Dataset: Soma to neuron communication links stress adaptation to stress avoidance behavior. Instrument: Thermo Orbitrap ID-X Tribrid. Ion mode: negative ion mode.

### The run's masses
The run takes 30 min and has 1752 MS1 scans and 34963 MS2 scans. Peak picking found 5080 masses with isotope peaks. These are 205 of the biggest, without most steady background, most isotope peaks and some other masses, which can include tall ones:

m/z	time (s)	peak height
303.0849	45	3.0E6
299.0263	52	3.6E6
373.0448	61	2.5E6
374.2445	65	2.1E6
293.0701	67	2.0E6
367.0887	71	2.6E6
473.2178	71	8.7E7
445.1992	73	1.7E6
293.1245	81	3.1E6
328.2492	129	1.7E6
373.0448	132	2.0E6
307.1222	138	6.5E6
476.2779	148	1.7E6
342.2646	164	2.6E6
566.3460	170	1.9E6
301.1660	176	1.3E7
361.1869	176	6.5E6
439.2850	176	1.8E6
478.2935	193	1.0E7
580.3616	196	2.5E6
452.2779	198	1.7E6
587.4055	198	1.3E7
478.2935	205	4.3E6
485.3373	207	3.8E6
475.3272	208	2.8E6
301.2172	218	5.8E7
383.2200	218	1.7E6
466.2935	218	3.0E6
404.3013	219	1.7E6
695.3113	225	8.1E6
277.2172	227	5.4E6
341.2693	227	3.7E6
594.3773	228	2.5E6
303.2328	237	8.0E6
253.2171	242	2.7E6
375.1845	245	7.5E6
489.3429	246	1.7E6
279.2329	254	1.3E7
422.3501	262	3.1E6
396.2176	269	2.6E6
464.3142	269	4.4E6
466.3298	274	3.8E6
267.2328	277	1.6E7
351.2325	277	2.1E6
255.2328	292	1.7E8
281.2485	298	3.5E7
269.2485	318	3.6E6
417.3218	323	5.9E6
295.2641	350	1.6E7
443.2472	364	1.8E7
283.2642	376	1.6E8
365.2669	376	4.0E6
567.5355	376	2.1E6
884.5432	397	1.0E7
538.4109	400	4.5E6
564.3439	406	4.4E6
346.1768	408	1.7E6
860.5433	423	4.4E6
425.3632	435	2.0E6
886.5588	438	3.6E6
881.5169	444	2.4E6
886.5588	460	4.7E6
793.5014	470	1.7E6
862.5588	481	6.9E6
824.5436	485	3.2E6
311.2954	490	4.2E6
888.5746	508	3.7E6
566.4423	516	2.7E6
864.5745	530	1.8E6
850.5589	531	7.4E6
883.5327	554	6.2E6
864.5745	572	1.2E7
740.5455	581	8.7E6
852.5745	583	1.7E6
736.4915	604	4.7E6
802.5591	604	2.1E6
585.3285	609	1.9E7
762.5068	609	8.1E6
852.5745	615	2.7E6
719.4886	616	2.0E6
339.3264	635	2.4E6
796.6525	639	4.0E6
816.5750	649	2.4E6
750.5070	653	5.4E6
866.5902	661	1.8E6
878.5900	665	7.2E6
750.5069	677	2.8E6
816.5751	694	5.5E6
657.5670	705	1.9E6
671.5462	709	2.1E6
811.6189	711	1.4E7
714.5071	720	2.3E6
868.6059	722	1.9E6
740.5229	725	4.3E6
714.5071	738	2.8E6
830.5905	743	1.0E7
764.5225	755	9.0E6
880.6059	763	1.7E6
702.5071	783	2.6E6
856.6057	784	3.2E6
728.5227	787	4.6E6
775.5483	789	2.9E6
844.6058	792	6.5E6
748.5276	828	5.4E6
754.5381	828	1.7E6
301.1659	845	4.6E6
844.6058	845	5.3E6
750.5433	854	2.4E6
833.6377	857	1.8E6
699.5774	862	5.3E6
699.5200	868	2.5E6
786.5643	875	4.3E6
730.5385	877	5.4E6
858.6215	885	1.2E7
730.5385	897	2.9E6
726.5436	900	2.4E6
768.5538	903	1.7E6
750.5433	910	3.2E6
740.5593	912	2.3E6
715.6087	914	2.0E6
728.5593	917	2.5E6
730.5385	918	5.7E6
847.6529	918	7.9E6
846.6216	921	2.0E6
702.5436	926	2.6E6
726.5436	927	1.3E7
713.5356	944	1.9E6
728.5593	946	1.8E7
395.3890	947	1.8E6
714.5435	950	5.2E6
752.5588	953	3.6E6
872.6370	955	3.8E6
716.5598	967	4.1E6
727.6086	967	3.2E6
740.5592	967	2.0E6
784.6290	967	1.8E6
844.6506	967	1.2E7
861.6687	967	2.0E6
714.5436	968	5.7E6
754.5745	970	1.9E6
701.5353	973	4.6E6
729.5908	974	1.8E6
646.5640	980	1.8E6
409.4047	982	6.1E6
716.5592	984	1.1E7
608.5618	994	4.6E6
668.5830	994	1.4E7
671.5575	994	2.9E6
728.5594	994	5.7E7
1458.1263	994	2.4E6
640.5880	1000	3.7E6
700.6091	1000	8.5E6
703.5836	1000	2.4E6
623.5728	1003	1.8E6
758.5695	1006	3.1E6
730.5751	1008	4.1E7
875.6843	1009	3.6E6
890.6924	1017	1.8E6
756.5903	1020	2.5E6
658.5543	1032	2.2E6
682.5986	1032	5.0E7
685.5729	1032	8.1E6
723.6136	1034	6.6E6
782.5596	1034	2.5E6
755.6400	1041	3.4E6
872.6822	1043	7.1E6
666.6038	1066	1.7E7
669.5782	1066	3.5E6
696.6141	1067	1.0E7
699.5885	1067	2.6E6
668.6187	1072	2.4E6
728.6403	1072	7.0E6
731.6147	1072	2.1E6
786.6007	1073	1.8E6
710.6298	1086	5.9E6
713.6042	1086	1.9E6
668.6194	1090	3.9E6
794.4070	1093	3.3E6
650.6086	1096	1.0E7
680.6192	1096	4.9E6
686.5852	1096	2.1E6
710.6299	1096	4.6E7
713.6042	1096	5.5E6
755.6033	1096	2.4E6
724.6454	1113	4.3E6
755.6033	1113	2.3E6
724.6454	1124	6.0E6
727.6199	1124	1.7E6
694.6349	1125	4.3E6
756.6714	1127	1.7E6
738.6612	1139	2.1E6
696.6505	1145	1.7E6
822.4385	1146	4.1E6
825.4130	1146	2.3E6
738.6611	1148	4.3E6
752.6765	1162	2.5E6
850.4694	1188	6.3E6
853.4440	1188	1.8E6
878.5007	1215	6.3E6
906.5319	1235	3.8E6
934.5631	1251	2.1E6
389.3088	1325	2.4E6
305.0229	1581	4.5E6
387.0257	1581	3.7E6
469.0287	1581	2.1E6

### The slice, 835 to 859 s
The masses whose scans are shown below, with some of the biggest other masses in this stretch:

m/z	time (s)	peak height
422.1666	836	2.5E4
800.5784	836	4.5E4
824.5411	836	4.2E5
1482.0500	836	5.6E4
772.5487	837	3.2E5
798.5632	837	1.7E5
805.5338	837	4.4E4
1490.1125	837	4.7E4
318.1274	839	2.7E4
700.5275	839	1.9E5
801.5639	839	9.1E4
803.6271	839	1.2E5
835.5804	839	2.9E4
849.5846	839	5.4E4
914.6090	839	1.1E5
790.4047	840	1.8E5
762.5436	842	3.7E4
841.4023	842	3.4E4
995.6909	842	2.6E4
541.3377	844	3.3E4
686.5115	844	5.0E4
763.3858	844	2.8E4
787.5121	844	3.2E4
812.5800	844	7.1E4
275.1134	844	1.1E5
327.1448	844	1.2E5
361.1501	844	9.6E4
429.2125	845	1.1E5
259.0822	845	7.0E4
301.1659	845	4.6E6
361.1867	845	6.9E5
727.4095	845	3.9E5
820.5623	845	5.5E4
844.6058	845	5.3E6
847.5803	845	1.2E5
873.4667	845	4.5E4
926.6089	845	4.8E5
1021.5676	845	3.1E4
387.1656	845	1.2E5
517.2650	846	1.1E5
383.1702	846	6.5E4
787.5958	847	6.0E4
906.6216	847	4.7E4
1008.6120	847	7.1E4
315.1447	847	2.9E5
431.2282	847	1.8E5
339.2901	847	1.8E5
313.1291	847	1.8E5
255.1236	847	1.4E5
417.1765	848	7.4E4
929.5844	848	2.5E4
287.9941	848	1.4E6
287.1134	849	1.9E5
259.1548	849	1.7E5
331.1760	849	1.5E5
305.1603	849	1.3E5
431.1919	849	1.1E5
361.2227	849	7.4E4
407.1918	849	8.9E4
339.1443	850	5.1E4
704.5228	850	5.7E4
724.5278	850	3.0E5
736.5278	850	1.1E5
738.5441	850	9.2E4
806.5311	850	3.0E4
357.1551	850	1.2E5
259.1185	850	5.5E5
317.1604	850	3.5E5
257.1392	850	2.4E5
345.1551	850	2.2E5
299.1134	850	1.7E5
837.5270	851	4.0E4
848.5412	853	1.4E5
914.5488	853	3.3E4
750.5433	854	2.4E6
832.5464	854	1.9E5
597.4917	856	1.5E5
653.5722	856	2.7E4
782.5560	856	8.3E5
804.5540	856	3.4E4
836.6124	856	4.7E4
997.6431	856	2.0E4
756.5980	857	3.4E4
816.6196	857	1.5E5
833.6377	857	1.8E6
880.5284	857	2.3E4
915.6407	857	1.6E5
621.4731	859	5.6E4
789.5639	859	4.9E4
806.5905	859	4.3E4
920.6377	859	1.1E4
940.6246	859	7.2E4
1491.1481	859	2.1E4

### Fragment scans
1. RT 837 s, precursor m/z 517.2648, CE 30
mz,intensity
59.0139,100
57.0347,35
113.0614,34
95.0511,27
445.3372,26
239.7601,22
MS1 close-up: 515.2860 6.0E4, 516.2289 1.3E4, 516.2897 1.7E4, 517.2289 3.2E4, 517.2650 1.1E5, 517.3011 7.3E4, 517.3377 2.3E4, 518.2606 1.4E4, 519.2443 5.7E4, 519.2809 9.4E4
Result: Best ion formula, uncertain: C25H41O11-. Another ion of the same compound would help confirm this. The spectrum may be mixed.
Peak formulas, by exact mass: 113.0614 C6H9O2-; 95.0511 C6H7O-; 59.0139 C2H3O2-; 57.0347 C3H5O-

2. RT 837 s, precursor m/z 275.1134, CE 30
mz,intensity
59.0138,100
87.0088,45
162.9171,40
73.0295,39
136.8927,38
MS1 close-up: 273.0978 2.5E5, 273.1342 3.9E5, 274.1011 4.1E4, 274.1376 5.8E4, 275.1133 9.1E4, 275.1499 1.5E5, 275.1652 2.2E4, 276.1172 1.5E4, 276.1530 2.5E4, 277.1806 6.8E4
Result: Best ion formula, uncertain: C12H19O7-. The spectrum may be mixed.
Peak formulas, by exact mass: 87.0088 C3H3O3-; 73.0295 C3H5O2-; 59.0138 C2H3O2-

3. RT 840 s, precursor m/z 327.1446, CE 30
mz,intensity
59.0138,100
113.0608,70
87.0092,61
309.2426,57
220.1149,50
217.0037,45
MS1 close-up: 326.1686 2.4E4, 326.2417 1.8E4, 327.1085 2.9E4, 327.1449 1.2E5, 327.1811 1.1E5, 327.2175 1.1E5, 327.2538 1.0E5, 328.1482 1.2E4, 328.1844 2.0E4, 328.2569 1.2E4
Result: Best ion formula, uncertain: C16H23O7-. The spectrum may be mixed.
Peak formulas, by exact mass: 113.0608 C6H9O2-; 87.0092 C3H3O3-; 59.0138 C2H3O2-

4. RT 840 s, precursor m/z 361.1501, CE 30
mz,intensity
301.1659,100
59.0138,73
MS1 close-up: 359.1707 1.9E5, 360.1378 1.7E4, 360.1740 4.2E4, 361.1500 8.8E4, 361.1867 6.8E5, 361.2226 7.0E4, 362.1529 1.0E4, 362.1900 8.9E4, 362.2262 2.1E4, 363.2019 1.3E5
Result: Best ion formula, uncertain: C16H25O9-. Another ion of the same compound would help confirm this. The spectrum may be mixed.
Peak formulas, by exact mass: 59.0138 C2H3O2-

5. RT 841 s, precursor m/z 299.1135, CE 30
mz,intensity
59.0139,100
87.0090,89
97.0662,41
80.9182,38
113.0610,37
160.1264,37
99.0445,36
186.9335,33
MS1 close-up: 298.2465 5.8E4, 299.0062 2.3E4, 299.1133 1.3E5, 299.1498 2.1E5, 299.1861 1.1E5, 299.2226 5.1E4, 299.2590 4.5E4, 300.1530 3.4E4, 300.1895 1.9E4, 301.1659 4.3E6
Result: The ion is C14H19O7-. This scan alone may not settle the call. The spectrum may be mixed.
Peak formulas, by exact mass: 160.1264 C12H16-•; 113.0610 C6H9O2-; 99.0445 C5H7O2-; 97.0662 C6H9O-; 87.0090 C3H3O3-; 59.0139 C2H3O2-

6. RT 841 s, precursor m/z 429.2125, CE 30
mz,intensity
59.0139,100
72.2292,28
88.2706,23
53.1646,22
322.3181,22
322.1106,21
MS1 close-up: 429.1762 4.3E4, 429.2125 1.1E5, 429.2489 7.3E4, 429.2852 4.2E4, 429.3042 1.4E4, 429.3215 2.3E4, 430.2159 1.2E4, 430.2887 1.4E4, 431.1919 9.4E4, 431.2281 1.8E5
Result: Best ion formula, uncertain: C21H33O9-. This scan alone may not settle the call. Much of the strong signal is not assigned to this ion. The spectrum may be mixed.

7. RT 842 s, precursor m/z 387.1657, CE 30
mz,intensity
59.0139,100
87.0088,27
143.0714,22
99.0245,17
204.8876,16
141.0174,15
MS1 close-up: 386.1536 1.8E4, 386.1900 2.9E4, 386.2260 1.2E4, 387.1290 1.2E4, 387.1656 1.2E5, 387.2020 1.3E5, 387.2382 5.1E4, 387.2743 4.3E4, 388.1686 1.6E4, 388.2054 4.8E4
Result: Best ion formula, uncertain: C18H27O9-. The spectrum may be mixed.
Peak formulas, by exact mass: 143.0714 C7H11O3-; 87.0088 C3H3O3-; 59.0139 C2H3O2-

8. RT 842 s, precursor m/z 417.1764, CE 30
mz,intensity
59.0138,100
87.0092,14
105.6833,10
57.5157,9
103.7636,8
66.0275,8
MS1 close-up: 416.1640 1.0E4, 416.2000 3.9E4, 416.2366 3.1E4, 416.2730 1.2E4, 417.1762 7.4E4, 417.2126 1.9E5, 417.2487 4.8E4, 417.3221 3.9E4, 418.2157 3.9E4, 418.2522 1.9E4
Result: Best ion formula, uncertain: C19H29O10-. The spectrum may be mixed.
Peak formulas, by exact mass: 87.0092 C3H3O3-; 59.0138 C2H3O2-

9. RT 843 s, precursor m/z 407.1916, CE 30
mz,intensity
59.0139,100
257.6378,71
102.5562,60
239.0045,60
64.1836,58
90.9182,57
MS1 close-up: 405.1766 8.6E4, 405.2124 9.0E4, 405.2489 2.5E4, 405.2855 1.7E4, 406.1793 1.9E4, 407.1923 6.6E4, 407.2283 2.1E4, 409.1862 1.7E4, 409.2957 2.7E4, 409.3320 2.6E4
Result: Best ion formula, uncertain: C18H31O10-. This scan alone may not settle the call. Much of the strong signal is not assigned to this ion.

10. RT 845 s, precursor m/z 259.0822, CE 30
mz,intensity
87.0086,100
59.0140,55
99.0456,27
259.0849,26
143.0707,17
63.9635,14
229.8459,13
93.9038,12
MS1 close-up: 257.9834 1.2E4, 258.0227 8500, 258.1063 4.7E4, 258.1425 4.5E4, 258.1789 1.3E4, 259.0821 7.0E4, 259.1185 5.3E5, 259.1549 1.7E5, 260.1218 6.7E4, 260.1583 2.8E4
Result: The ion is C11H15O7-.
Peak formulas, by exact mass: 259.0849 precursor; 143.0707 C7H11O3-; 99.0456 C5H7O2-; 87.0086 C3H3O3-; 59.0140 C2H3O2-

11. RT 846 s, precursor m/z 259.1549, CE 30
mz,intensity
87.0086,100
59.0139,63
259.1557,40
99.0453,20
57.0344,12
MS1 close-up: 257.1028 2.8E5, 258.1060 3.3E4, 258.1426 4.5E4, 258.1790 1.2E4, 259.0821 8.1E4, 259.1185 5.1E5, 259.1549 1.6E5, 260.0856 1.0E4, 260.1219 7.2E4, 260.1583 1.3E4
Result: The ion is C13H23O5-.
Peak formulas, by exact mass: 259.1557 precursor; 99.0453 C5H7O2-; 87.0086 C3H3O3-; 59.0139 C2H3O2-; 57.0344 C3H5O-

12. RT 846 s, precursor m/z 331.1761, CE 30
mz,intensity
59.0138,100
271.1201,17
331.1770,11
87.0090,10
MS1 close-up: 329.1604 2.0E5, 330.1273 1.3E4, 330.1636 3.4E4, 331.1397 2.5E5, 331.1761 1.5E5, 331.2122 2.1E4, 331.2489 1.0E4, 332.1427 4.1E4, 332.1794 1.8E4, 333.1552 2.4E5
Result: The ion is C16H27O7-.
Peak formulas, by exact mass: 331.1770 precursor; 87.0090 C3H3O3-; 59.0138 C2H3O2-

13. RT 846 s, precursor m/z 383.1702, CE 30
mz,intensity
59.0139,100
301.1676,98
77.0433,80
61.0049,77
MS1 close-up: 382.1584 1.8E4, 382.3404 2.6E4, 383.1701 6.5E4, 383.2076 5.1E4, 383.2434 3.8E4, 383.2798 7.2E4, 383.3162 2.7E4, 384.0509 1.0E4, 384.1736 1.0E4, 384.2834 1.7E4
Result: Best ion formula, uncertain: C19H27O8-. Another ion of the same compound would help confirm this. The spectrum may be mixed.

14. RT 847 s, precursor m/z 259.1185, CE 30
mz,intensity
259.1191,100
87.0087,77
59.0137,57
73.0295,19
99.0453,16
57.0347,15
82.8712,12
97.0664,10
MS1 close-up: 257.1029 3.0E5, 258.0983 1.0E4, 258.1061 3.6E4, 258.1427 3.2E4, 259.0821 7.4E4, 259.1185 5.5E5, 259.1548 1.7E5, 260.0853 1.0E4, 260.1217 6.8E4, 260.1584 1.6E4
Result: The ion is C12H19O6-.
Peak formulas, by exact mass: 259.1191 precursor; 99.0453 C5H7O2-; 97.0664 C6H9O-; 87.0087 C3H3O3-; 73.0295 C3H5O2-; 59.0137 C2H3O2-; 57.0347 C3H5O-

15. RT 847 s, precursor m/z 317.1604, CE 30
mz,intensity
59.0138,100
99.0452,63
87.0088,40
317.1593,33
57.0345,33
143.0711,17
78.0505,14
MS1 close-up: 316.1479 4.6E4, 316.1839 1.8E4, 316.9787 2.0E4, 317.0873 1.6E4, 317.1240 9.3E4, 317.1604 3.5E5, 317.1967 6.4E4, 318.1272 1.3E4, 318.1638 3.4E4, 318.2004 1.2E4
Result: The ion is C15H25O7-.
Peak formulas, by exact mass: 317.1593 precursor; 143.0711 C7H11O3-; 99.0452 C5H7O2-; 87.0088 C3H3O3-; 59.0138 C2H3O2-; 57.0345 C3H5O-

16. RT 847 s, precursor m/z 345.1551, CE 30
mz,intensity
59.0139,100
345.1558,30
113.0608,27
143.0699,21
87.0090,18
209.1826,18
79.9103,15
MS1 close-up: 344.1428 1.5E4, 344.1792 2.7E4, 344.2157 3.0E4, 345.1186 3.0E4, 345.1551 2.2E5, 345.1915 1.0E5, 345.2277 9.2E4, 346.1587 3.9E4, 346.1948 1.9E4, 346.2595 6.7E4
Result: The ion is C16H25O8-.
Peak formulas, by exact mass: 345.1558 precursor; 113.0608 C6H9O2-; 87.0090 C3H3O3-; 59.0139 C2H3O2-

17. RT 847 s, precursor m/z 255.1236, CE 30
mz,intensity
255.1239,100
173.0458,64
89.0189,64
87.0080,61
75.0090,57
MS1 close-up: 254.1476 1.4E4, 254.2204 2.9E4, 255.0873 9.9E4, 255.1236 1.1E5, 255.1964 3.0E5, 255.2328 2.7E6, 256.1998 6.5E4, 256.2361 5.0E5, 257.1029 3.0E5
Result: The ion is C13H19O5-.
Peak formulas, by exact mass: 255.1239 precursor; 173.0458 C7H9O5- (C6H10 lost); 87.0080 C3H3O3-; 75.0090 C2H3O3-

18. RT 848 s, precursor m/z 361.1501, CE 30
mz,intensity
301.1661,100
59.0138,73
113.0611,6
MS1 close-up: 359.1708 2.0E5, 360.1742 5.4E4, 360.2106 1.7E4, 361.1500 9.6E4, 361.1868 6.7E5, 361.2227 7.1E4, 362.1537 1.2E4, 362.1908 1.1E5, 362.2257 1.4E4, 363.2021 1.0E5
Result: The ion is C16H25O9-. Another ion of the same compound would help confirm this.
Peak formulas, by exact mass: 113.0611 C6H9O2-; 59.0138 C2H3O2-

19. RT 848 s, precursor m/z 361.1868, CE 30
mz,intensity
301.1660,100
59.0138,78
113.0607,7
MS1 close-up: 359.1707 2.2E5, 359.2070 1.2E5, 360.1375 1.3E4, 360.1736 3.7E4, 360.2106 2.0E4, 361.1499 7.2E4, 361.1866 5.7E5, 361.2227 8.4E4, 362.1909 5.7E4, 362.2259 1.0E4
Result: The ion is C17H29O8-.
Peak formulas, by exact mass: 301.1660 C15H25O6- (C2H4O2 lost); 113.0607 C6H9O2-; 59.0138 C2H3O2-

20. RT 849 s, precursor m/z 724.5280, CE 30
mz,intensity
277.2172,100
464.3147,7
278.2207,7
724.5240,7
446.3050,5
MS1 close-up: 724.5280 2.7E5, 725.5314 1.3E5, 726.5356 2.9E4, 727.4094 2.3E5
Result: Lipid PE O-36:4 (C41H76NO7P, [M-H]-); chains and positions are not fixed.
Peak formulas, by exact mass: 724.5240 precursor; 464.3147 C23H47NO6P-; 446.3050 C23H45NO5P-; 277.2172 C18H29O2-

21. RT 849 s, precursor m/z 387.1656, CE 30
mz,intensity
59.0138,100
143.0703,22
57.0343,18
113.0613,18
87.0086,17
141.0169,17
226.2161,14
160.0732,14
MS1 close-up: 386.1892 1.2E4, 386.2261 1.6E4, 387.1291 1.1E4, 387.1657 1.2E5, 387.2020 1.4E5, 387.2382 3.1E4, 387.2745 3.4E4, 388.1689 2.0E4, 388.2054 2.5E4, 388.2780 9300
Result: The ion is C18H27O9-.
Peak formulas, by exact mass: 113.0613 C6H9O2-; 87.0086 C3H3O3-; 59.0138 C2H3O2-; 57.0343 C3H5O-

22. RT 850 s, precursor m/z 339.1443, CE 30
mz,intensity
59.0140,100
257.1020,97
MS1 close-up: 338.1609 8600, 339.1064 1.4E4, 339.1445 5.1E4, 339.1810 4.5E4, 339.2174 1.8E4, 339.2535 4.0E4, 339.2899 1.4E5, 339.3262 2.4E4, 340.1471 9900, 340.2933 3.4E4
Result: The ion is C17H23O7-. Another ion of the same compound would help confirm this.
Peak formulas, by exact mass: 59.0140 C2H3O2-

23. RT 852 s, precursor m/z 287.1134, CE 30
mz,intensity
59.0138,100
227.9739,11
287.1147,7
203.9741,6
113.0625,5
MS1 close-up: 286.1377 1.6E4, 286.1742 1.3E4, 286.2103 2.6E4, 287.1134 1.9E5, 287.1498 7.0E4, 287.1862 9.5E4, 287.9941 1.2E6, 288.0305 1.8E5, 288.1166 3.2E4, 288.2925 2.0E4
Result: Best ion formula, uncertain: C13H19O7-. The spectrum may be mixed.
Peak formulas, by exact mass: 287.1147 precursor; 59.0138 C2H3O2-

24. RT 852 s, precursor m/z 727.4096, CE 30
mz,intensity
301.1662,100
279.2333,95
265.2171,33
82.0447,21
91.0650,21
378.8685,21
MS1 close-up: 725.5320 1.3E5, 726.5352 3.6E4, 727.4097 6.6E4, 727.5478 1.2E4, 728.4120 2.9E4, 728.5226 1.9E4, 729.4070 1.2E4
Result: Formula candidates: C34H63O16-, score 0.30. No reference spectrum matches.

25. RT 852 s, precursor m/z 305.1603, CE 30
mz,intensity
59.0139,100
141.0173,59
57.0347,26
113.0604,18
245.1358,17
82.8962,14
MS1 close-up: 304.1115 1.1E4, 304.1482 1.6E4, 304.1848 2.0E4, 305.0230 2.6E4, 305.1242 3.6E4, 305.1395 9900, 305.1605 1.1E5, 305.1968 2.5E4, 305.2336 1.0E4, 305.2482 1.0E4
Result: Best ion formula, uncertain: C14H25O7-. This scan alone may not settle the call. The spectrum may be mixed.
Peak formulas, by exact mass: 113.0604 C6H9O2-; 59.0139 C2H3O2-; 57.0347 C3H5O-

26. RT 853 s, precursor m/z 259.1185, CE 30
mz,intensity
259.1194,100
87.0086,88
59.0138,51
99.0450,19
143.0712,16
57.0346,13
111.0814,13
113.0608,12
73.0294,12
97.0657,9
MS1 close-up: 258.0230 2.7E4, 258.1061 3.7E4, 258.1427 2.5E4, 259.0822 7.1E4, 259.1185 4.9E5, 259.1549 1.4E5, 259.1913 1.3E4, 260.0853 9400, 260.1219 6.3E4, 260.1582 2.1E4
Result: The ion is C12H19O6-.
Peak formulas, by exact mass: 259.1194 precursor; 143.0712 C7H11O3-; 113.0608 C6H9O2-; 111.0814 C7H11O-; 99.0450 C5H7O2-; 97.0657 C6H9O-; 87.0086 C3H3O3-; 73.0294 C3H5O2-; 59.0138 C2H3O2-; 57.0346 C3H5O-

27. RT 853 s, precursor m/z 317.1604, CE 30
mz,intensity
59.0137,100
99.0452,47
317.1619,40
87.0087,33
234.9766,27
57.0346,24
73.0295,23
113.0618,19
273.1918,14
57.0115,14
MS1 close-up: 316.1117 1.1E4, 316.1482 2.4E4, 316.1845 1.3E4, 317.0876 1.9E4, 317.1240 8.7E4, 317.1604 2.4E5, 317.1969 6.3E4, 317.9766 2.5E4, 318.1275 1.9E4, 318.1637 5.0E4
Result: The ion is C15H25O7-.
Peak formulas, by exact mass: 317.1619 precursor; 113.0618 C6H9O2-; 99.0452 C5H7O2-; 87.0087 C3H3O3-; 73.0295 C3H5O2-; 59.0137 C2H3O2-; 57.0346 C3H5O-

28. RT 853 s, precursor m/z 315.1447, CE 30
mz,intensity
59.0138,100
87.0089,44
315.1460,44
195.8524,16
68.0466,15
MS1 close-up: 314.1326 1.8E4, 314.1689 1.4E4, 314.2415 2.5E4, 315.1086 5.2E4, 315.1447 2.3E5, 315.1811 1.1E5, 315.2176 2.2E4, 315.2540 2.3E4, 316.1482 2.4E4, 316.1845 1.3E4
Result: Best ion formula, uncertain: C15H23O7-. This scan alone may not settle the call.
Peak formulas, by exact mass: 315.1460 precursor; 87.0089 C3H3O3-; 59.0138 C2H3O2-

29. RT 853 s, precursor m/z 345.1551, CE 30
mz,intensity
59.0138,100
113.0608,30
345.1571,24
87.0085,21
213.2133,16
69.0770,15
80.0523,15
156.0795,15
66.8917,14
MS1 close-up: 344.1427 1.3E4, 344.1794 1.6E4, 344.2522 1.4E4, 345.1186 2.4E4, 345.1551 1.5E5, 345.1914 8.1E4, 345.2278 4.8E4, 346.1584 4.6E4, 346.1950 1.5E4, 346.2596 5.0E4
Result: The ion is C16H25O8-.
Peak formulas, by exact mass: 345.1571 precursor; 113.0608 C6H9O2-; 87.0085 C3H3O3-; 59.0138 C2H3O2-

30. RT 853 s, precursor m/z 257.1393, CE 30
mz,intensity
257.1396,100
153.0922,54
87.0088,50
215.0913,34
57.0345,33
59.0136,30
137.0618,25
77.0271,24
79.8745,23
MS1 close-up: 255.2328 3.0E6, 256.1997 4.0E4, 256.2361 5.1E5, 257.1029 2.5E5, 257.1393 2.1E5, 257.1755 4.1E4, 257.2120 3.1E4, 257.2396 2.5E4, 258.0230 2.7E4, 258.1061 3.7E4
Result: The ion is C13H21O5-.
Peak formulas, by exact mass: 257.1396 precursor; 153.0922 C9H13O2-; 87.0088 C3H3O3-; 59.0136 C2H3O2-; 57.0345 C3H5O-

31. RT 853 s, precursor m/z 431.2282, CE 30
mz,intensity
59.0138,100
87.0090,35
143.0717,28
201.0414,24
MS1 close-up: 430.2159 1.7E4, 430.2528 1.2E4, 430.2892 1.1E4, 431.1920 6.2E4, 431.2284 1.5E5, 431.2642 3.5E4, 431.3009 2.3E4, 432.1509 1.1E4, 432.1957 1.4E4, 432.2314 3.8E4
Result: Best ion formula, uncertain: C21H35O9-.
Peak formulas, by exact mass: 201.0414 C8H9O6-; 143.0717 C7H11O3-; 87.0090 C3H3O3-; 59.0138 C2H3O2-

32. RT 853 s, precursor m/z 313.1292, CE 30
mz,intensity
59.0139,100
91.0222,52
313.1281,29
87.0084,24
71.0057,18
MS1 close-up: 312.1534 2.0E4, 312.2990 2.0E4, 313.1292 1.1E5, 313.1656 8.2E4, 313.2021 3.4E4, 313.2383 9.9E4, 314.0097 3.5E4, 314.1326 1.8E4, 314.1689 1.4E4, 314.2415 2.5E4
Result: Best ion formula, uncertain: C15H21O7-. This scan alone may not settle the call. The spectrum may be mixed.
Peak formulas, by exact mass: 313.1281 precursor; 87.0084 C3H3O3-; 59.0139 C2H3O2-

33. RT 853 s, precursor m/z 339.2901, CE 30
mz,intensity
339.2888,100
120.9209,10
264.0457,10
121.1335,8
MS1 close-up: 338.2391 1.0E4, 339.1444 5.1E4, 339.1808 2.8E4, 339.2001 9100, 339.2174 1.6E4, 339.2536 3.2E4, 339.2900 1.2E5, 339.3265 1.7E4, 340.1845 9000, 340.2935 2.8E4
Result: Best ion formula, uncertain: C21H39O3-. The spectrum may be mixed.

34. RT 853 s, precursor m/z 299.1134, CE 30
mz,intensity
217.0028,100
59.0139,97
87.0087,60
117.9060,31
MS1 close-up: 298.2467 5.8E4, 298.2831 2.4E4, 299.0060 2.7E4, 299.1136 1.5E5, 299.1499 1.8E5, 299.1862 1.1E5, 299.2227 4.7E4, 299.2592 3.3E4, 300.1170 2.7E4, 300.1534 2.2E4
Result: Best ion formula, uncertain: C14H19O7-. The spectrum may be mixed.
Peak formulas, by exact mass: 87.0087 C3H3O3-; 59.0139 C2H3O2-

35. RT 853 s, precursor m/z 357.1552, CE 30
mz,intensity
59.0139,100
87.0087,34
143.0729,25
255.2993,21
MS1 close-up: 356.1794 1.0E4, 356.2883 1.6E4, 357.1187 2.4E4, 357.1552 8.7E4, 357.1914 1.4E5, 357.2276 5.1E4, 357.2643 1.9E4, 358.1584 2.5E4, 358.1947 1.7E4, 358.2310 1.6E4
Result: The ion is C17H25O8-.
Peak formulas, by exact mass: 87.0087 C3H3O3-; 59.0139 C2H3O2-

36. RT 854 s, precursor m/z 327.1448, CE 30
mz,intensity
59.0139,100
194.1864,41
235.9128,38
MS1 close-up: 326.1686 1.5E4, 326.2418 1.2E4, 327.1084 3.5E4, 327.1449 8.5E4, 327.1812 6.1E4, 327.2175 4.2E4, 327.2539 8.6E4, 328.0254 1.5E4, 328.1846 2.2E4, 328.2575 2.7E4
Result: The ion is C16H23O7-. This scan alone may not settle the call. The spectrum may be mixed.
Peak formulas, by exact mass: 59.0139 C2H3O2-

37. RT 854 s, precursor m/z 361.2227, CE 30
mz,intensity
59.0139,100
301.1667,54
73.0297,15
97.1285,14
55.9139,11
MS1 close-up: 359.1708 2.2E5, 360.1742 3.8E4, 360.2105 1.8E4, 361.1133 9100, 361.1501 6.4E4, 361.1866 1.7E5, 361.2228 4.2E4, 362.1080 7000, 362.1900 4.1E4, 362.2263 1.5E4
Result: The ion is C18H33O7-.
Peak formulas, by exact mass: 73.0297 C3H5O2-; 59.0139 C2H3O2-

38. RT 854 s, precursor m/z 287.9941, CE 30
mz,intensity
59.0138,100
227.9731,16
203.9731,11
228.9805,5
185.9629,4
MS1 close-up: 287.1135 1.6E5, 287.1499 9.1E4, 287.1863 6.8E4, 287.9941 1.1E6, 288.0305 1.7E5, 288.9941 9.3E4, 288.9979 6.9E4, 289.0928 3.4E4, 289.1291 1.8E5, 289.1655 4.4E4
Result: Precursor loses C2H4O2 to 227.9731. Formula candidates: C8H8N3O5P2-, score 0.59; C6H11NO8PS-, score 0.17. If right, neutral C8H9N3O5P2, [M-H]-. Under C8H8N3O5P2-: fragments: 227.9731 C6H4N3O3P2-, 203.9731 C4H4N3O3P2-, 59.0138 C2H3O2-. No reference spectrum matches.

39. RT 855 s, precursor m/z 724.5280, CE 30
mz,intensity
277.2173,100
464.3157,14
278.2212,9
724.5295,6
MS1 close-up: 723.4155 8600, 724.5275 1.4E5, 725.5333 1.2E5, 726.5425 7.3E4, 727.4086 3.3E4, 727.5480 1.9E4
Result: Lipid PE O-36:4 (C41H76NO7P, [M-H]-); chains and positions are not fixed.
Peak formulas, by exact mass: 724.5295 precursor; 464.3157 C23H47NO6P-; 277.2173 C18H29O2-

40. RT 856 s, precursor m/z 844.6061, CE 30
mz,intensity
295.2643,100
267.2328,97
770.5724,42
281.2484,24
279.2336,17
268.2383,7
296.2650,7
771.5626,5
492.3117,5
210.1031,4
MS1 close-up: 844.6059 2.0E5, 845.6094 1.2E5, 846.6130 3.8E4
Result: PC 17:1_19:1, C44H84NO8P, [M+CH3COO]-; phosphatidylcholine by its class-specific fragments.
Peak formulas, by exact mass: 770.5724 C43H81NO8P- (C3H6O2 lost); 295.2643 C19H35O2-; 281.2484 C18H33O2-; 279.2336 C18H31O2-; 267.2328 C17H31O2-

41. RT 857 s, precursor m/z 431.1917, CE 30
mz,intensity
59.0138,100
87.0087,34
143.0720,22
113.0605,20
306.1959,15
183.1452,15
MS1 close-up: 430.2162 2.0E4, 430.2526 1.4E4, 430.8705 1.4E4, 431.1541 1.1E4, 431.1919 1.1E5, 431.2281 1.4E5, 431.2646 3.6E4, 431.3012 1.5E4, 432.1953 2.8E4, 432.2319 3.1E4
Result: The ion is C20H31O10-.
Peak formulas, by exact mass: 143.0720 C7H11O3-; 113.0605 C6H9O2-; 87.0087 C3H3O3-; 59.0138 C2H3O2-

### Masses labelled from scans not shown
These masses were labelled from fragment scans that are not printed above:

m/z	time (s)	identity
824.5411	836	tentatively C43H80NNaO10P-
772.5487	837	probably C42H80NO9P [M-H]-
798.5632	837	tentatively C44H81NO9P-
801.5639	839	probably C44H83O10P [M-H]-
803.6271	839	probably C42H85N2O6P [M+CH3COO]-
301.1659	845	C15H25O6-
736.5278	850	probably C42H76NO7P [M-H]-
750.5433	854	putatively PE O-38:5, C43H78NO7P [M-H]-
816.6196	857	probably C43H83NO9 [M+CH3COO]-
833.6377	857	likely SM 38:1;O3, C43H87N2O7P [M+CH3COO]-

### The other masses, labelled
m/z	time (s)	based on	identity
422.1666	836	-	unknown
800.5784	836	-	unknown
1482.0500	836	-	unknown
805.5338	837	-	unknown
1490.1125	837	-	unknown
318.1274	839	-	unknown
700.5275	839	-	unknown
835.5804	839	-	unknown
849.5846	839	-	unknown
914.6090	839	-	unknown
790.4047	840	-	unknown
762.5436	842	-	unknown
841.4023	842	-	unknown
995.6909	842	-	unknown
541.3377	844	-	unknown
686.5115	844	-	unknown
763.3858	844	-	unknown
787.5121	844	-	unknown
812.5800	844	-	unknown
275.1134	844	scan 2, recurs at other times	tentatively C12H19O7- (the spectrum may be mixed) (perhaps background, or a peak's tail)
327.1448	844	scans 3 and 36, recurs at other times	tentatively C16H23O7- (the spectrum may be mixed) (perhaps background, or a peak's tail)
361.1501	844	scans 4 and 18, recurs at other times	tentatively C16H25O9- (the spectrum may be mixed) (perhaps background, or a peak's tail)
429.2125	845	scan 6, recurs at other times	tentatively C21H33O9- (the spectrum may be mixed) (perhaps background, or a peak's tail)
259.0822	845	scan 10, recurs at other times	C11H15O7- (perhaps background, or a peak's tail)
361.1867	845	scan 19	C17H29O8-
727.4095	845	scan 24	unknown
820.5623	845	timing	probably [M+Cl]- of the molecule that gives 844.6058 (PC 17:1_19:1)
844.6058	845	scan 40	PC 17:1_19:1, C44H84NO8P [M+CH3COO]-
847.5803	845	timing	probably [M+NO3]- of the molecule that gives 844.6058 (PC 17:1_19:1)
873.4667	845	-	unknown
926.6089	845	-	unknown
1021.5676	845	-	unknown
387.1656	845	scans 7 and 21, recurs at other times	tentatively C18H27O9- (the spectrum may be mixed) (perhaps background, or a peak's tail)
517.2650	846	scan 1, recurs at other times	tentatively C25H41O11- (the spectrum may be mixed) (perhaps background, or a peak's tail)
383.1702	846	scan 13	tentatively C19H27O8- (the spectrum may be mixed)
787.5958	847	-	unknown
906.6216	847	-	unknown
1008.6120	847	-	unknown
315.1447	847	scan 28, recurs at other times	tentatively C15H23O7- (perhaps background, or a peak's tail)
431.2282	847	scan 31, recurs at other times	tentatively C21H35O9- (perhaps background, or a peak's tail)
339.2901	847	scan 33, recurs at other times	tentatively C21H39O3- (the spectrum may be mixed) (perhaps background, or a peak's tail)
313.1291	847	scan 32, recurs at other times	tentatively C15H21O7- (the spectrum may be mixed) (perhaps background, or a peak's tail)
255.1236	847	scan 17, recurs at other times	C13H19O5- (perhaps background, or a peak's tail)
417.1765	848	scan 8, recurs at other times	tentatively C19H29O10- (the spectrum may be mixed) (perhaps background, or a peak's tail)
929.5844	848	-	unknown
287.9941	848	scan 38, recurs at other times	unknown (perhaps background, or a peak's tail)
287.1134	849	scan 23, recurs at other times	tentatively C13H19O7- (the spectrum may be mixed) (perhaps background, or a peak's tail)
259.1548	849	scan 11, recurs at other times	C13H23O5- (perhaps background, or a peak's tail)
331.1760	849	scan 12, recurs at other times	C16H27O7- (perhaps background, or a peak's tail)
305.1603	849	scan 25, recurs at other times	tentatively C14H25O7- (the spectrum may be mixed) (perhaps background, or a peak's tail)
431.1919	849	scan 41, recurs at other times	C20H31O10- (perhaps background, or a peak's tail)
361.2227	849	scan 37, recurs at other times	C18H33O7- (perhaps background, or a peak's tail)
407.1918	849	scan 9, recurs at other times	tentatively C18H31O10- (the spectrum may be mixed) (perhaps background, or a peak's tail)
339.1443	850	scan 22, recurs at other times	probably C17H23O7- (perhaps background, or a peak's tail)
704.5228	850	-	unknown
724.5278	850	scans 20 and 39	PE O-36:4, C41H76NO7P [M-H]-
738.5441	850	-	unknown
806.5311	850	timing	probably [M-H+CH3COONa]- of the molecule that gives 724.5278 (PE O-36:4)
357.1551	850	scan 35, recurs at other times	C17H25O8- (perhaps background, or a peak's tail)
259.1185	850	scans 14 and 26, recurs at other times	C12H19O6- (perhaps background, or a peak's tail)
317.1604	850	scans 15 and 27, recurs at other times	C15H25O7- (perhaps background, or a peak's tail)
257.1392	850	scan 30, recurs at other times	C13H21O5- (perhaps background, or a peak's tail)
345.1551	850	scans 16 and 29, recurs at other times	C16H25O8- (perhaps background, or a peak's tail)
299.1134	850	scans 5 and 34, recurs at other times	probably C14H19O7- (the spectrum may be mixed) (perhaps background, or a peak's tail)
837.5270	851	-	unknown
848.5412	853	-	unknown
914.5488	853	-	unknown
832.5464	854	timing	probably [M-H+CH3COONa]- of the molecule that gives 750.5433 (putatively PE O-38:5)
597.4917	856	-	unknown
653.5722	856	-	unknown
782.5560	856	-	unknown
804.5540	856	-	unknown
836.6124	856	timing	probably [M+NO3]- of the molecule that gives 833.6377 (likely SM 38:1;O3)
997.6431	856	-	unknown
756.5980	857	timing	probably [M-H]- of the molecule that gives 816.6196 (C43H83NO9)
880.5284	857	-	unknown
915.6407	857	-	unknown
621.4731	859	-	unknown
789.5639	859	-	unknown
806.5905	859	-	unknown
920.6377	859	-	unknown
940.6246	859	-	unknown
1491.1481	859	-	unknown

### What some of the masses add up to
- At 845 s, 3 masses probably come from one molecule, PC 17:1_19:1 (C44H84NO8P): 844.6058 [M+CH3COO]-, 820.5623 [M+Cl]- and 847.5803 [M+NO3]-.
- At 850 s, 2 masses probably come from one molecule, PE O-36:4 (C41H76NO7P): 724.5278 [M-H]- and 806.5311 [M-H+CH3COONa]-.
- At 854 s, 2 masses probably come from one molecule, putatively PE O-38:5 (C43H78NO7P): 750.5433 [M-H]- and 832.5464 [M-H+CH3COONa]-.
- At 857 s, 2 masses probably come from one molecule, likely SM 38:1;O3 (C43H87N2O7P): 833.6377 [M+CH3COO]- and 836.6124 [M+NO3]-.
- At 857 s, 2 masses probably come from one molecule, C43H83NO9: 816.6196 [M+CH3COO]- and 756.5980 [M-H]-.